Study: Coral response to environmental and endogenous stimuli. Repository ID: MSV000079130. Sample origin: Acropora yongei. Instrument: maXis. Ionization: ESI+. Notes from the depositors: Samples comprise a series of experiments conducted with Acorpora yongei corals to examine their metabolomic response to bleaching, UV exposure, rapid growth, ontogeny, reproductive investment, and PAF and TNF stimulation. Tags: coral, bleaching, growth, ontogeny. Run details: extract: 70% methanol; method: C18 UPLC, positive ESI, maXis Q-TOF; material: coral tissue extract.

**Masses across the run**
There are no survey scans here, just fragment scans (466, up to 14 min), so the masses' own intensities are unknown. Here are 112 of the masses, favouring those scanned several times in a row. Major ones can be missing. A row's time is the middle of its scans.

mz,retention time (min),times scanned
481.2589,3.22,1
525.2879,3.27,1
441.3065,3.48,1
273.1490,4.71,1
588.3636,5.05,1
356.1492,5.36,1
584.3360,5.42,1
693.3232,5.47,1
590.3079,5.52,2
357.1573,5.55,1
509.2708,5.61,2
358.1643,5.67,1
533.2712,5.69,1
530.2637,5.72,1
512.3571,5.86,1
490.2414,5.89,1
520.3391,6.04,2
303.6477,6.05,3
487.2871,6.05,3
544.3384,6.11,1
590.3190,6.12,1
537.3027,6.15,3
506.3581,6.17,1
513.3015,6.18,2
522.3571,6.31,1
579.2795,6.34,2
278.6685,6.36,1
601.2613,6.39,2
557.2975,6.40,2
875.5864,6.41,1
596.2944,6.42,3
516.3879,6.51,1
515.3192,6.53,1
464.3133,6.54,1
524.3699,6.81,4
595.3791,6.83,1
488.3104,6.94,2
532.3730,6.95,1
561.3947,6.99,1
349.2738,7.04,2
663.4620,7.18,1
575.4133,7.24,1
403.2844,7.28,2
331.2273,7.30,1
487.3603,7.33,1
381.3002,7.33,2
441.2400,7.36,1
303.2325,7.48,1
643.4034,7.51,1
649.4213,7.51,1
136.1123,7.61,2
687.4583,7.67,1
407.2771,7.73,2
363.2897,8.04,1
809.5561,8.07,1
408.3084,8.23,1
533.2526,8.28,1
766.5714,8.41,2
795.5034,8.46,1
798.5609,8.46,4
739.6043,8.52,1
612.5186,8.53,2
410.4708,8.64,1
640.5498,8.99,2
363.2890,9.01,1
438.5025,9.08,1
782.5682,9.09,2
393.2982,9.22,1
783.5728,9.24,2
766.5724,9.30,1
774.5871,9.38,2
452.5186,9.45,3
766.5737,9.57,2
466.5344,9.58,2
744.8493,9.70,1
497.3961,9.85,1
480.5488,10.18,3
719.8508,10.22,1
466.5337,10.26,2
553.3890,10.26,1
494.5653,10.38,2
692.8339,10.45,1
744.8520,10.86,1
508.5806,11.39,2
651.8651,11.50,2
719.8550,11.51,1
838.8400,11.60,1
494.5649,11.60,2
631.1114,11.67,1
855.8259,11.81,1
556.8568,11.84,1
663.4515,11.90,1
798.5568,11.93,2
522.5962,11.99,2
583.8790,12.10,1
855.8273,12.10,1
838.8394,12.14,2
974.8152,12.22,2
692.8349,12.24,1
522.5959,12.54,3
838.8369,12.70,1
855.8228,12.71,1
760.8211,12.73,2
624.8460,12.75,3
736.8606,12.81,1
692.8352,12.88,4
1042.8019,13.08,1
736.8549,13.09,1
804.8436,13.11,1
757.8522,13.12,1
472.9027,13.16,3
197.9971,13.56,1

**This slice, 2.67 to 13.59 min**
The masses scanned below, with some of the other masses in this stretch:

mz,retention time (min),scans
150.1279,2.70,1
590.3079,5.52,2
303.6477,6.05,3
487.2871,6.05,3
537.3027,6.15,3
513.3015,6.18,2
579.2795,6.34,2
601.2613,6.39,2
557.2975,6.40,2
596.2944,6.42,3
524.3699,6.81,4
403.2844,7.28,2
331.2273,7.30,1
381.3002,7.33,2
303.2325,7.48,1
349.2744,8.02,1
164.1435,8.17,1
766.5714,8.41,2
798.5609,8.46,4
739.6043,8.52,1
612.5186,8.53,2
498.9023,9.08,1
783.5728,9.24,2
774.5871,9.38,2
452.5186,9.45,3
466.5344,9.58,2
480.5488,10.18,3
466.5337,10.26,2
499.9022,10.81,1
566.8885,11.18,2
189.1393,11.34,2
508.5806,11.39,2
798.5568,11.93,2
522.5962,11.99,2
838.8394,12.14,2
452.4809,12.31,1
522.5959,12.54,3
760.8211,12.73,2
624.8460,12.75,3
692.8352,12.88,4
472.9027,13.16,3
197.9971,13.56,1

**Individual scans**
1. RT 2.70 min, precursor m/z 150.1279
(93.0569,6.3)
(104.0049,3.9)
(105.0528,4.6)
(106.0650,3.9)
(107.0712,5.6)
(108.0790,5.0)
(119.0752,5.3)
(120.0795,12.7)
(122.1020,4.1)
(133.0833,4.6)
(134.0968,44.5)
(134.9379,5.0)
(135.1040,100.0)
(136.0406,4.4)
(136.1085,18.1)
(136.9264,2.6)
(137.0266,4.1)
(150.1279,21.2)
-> Ion formula C10H16N+; adduct and structure open. Estimated probability 1.00. Likely class: Pyridines and derivatives.
Peaks:
  108.0790: C7H10N+ (C3H6 lost)
  120.0795: C8H10N+ (C2H6 lost)
  134.0968: C9H12N+ (CH4 lost)
  150.1279: precursor

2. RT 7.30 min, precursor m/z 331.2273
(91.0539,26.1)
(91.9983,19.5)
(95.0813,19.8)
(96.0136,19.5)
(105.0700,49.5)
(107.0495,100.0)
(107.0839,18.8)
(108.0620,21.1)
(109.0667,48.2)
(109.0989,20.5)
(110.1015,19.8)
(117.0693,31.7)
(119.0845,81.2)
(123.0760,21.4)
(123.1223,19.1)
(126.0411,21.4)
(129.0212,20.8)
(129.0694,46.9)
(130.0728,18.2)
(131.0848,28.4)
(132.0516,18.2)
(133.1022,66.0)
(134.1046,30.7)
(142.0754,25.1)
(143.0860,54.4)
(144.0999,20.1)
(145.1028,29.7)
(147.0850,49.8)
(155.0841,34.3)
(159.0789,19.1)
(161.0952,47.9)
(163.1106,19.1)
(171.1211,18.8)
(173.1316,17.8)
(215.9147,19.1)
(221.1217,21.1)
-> Ion formula C21H31O3+; adduct and structure open. Estimated probability 0.92.
Possible structures for C21H30O3 [M+H]+ (probability):
  0.10 Bezisterim, C#CC1(O)CCC2C3C(O)C=C4CC(O)CCC4(C)C3CCC21C
  0.03 Diendiol, CC12CC(O)C3C(CCC4=CC(=O)CCC43C)C1CCC2=CCO
  0.87 not listed
Peaks:
  91.0539: C7H7+
  105.0700: C8H9+
  107.0495: C7H7O+
  107.0839: C8H11+
  109.0667: C7H9O+
  117.0693: C9H9+
  119.0845: C9H11+
  129.0694: C10H9+
  131.0848: C10H11+
  133.1022: C10H13+
  143.0860: C11H11+
  145.1028: C11H13+
  155.0841: C12H11+
  159.0789: C11H11O+
  161.0952: C11H13O+
  163.1106: C11H15O+
  173.1316: C13H17+

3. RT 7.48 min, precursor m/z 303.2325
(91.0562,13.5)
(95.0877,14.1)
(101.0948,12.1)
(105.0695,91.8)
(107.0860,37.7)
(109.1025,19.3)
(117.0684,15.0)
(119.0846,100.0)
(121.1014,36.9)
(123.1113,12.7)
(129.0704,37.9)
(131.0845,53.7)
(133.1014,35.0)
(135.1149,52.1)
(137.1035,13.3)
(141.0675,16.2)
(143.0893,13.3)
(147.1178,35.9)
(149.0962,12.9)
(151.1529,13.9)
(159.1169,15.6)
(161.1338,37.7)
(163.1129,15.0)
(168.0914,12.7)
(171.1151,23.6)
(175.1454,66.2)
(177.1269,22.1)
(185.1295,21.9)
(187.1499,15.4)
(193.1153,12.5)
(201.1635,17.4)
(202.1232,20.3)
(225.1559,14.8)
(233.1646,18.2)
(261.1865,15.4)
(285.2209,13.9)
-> Ion formula C20H31O2+; adduct and structure open. Estimated probability 1.00.
Peaks:
  101.0948: C6H13O+
  105.0695: C8H9+
  107.0860: C8H11+
  109.1025: C8H13+
  117.0684: C9H9+
  119.0846: C9H11+
  121.1014: C9H13+
  129.0704: C10H9+
  131.0845: C10H11+
  133.1014: C10H13+
  135.1149: C10H15+
  147.1178: C11H15+
  149.0962: C10H13O+
  159.1169: C12H15+
  161.1338: C12H17+
  163.1129: C11H15O+
  171.1151: C13H15+
  177.1269: C12H17O+
  187.1499: C14H19+
  201.1635: C15H21+
  261.1865: C17H25O2+ (C3H6 lost)
  285.2209: C20H29O+ (H2O lost)

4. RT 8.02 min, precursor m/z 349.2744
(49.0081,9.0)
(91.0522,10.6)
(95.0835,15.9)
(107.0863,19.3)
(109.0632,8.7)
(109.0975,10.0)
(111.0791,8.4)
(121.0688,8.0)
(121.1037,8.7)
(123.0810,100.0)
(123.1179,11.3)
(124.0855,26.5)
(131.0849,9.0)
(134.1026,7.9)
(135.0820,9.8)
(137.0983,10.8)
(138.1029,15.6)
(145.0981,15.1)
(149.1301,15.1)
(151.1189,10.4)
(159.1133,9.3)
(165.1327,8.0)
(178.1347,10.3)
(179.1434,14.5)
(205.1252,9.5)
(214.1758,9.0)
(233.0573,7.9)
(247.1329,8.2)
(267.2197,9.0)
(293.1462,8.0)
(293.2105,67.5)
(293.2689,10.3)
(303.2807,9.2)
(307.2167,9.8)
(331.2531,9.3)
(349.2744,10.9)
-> Best ion formula, uncertain: C22H37O3+. Estimated probability 0.80.
Possible structures for C22H36O3 [M+H]+ (probability):
  0.13 CC(=O)OCCC(C)CCC1(C)C(C)CCC2(C)C(C=O)=CCCC21
  0.09 12,15-Epoxy-13,14-dimethyleicosa-10,12,14-trienoic acid, CCCCCc1oc(C=CCCCCCCCCC(=O)O)c(C)c1C
  0.78 not listed
Peaks:
  49.0081: C4H+
  107.0863: C8H11+
  109.0632: C7H9O+
  111.0791: C7H11O+
  123.0810: C8H11O+
  123.1179: C9H15+
  131.0849: C10H11+
  135.0820: C9H11O+
  179.1434: C12H19O+
  293.2105: C18H29O3+ (C4H8 lost)
  349.2744: precursor

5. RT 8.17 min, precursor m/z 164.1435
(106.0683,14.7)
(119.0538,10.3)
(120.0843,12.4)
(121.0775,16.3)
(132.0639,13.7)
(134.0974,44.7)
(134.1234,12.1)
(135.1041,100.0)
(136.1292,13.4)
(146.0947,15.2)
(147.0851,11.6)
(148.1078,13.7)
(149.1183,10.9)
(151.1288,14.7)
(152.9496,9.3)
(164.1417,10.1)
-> Ion C11H18N+, likely [M+H]+ of C11H17N; structure open. Estimated probability 0.77.
Possible structures for C11H17N [M+H]+ (probability):
  0.14 2-butan-2-yl-4,5-dimethylpyridine, CCC(C)c1cc(C)c(C)cn1
  0.05 2,6-dipropylpyridine, CCCc1cccc(CCC)n1
  0.81 not listed
Peaks:
  134.0974: C9H12N+ (C2H6 lost)
  164.1417: precursor

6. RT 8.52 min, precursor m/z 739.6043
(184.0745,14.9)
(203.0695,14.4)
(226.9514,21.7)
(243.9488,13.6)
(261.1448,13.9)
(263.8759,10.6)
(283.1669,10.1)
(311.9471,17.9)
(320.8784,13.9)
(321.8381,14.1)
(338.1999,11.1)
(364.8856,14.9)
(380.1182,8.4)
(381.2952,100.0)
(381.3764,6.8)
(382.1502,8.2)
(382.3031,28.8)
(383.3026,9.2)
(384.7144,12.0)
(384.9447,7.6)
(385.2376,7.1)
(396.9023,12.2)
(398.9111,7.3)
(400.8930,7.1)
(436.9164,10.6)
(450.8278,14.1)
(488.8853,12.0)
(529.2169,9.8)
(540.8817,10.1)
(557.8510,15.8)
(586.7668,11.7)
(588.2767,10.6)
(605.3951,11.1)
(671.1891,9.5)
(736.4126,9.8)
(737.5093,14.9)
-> Best ion formula, uncertain: C42H84NaO8+. A better scan would help confirm this. Much of the strong signal is not assigned to this ion.

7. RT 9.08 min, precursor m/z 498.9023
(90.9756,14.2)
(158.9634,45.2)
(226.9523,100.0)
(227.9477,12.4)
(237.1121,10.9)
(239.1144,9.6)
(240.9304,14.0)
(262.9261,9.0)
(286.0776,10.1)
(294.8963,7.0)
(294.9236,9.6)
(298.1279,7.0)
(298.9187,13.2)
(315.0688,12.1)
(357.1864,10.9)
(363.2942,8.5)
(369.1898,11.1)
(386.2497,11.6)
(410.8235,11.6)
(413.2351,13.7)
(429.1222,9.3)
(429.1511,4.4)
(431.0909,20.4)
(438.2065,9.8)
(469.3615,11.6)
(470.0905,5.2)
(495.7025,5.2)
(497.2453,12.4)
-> Likely salt cluster ion. A better scan would help confirm this. Estimated probability 0.75.

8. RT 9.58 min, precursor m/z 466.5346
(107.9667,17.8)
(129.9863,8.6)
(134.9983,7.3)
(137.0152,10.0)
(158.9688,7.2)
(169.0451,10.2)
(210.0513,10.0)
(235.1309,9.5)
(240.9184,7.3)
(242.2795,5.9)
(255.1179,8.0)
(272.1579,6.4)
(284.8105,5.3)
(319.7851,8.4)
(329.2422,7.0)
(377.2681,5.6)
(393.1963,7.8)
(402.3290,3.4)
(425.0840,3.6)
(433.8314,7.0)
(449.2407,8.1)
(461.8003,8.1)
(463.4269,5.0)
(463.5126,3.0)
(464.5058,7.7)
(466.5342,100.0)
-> Best ion formula, uncertain: C32H68N+. A better scan would help confirm this.

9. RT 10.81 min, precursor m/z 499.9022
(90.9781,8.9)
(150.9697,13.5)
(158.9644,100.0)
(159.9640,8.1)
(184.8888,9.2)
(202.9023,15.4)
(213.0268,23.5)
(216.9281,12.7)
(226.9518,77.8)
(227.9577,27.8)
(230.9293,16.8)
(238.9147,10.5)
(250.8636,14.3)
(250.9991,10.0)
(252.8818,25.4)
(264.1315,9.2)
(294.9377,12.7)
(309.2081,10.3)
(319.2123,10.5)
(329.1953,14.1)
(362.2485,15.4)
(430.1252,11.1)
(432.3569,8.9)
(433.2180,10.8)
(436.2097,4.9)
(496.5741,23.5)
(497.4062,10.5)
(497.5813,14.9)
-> Likely inorganic or metal-containing ion. A better scan would help confirm this. Estimated probability 0.68.

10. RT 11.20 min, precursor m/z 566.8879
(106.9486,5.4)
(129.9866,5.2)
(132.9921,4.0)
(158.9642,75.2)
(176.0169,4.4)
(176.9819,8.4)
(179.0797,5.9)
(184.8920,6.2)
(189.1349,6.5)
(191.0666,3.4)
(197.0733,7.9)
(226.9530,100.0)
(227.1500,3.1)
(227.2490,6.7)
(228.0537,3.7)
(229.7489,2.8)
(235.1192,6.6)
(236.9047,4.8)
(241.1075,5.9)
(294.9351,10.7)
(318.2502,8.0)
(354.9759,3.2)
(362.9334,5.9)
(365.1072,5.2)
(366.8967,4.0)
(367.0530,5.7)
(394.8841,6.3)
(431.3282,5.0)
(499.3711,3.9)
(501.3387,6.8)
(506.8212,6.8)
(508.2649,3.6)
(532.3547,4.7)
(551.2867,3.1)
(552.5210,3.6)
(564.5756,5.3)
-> Likely salt cluster ion. A better scan would help confirm this. Estimated probability 0.63.

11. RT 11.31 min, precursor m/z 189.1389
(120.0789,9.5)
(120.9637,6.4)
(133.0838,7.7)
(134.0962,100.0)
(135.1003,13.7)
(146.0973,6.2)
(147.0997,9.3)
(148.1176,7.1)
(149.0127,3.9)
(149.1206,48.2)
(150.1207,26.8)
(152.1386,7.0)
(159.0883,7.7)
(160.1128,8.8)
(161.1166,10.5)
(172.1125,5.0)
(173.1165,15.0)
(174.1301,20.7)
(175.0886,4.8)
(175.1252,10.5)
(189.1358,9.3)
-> Ion formula C12H17N2+; adduct and structure open. Estimated probability 0.98.
Peaks:
  120.0789: C8H10N+ (C4H7N lost)
  134.0962: C9H12N+ (C3H5N lost)
  146.0973: C10H12N+ (C2H5N lost)
  160.1128: C11H14N+ (CH3N lost)
  172.1125: C12H14N+ (NH3 lost)

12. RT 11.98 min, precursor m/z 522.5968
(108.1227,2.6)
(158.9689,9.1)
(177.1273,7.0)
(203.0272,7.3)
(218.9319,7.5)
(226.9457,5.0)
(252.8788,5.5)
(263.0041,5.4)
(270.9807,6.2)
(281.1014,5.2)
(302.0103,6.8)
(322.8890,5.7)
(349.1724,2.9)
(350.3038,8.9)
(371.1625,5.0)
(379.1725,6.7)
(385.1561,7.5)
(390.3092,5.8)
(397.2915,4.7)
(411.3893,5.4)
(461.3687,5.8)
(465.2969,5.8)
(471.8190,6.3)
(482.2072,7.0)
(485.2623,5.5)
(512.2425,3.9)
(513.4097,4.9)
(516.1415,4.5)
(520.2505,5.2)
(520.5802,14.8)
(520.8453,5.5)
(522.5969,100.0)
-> Best ion formula, uncertain: C36H76N+.

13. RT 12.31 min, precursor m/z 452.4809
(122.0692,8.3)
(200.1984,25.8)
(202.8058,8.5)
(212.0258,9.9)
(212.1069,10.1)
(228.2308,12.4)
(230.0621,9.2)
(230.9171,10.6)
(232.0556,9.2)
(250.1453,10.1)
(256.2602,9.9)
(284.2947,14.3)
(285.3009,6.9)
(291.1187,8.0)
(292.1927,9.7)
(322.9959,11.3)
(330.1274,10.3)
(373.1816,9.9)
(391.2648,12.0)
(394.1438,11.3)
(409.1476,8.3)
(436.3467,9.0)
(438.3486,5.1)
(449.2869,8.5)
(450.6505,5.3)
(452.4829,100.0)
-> Best ion formula, uncertain: C30H62NO+. A better scan would help confirm this.

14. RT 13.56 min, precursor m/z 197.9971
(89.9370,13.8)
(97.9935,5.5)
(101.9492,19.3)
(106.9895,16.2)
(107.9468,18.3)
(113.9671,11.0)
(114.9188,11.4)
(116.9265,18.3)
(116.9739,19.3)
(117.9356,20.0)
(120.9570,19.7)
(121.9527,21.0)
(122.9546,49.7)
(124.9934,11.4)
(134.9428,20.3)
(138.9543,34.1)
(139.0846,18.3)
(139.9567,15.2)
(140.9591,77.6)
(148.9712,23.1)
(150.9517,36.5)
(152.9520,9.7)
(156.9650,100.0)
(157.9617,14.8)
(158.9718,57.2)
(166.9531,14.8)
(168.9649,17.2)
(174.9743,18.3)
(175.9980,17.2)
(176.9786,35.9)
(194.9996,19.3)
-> Likely inorganic or metal-containing ion. A better scan would help confirm this. Estimated probability 0.74.

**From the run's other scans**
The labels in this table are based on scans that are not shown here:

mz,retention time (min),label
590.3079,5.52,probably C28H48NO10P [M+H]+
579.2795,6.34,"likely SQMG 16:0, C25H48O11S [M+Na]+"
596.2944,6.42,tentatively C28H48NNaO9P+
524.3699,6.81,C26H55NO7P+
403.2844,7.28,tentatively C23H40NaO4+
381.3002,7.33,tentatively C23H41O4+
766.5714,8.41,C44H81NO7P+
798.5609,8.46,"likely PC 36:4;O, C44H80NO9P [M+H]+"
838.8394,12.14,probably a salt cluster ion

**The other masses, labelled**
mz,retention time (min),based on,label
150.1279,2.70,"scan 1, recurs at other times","C10H16N+ (perhaps background, or a peak's tail)"
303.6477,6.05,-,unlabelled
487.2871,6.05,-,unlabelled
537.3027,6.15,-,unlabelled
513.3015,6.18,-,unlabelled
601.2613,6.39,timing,probably [M+2Na-H]+ of the molecule that gives 579.2795 (likely SQMG 16:0)
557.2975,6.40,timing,probably [M+H]+ of the molecule that gives 579.2795 (likely SQMG 16:0)
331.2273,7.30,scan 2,C21H31O3+
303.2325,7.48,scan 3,C20H31O2+
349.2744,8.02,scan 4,tentatively C22H37O3+
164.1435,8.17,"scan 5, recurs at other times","probably C11H17N [M+H]+ (perhaps background, or a peak's tail)"
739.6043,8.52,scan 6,tentatively C42H84NaO8+ (the spectrum may be mixed)
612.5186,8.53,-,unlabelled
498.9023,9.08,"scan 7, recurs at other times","probably a salt cluster ion (perhaps background, or a peak's tail)"
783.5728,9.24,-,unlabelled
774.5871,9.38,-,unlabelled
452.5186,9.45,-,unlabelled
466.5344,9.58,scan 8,tentatively C32H68N+
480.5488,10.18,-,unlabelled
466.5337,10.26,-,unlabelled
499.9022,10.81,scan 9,probably an inorganic or metal-containing ion
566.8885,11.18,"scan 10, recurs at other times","probably a salt cluster ion (perhaps background, or a peak's tail)"
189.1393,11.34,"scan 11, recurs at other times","C12H17N2+ (perhaps background, or a peak's tail)"
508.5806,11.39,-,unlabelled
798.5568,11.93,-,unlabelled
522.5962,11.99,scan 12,tentatively C36H76N+
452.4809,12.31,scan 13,tentatively C30H62NO+
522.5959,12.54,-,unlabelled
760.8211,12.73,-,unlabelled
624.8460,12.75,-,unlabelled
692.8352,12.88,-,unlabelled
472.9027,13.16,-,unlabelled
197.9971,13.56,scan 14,probably an inorganic or metal-containing ion

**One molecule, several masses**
- At 6.34 min, 3 masses probably come from one molecule, likely SQMG 16:0 (C25H48O11S): 579.2795 [M+Na]+, 557.2975 [M+H]+ and 601.2613 [M+2Na-H]+.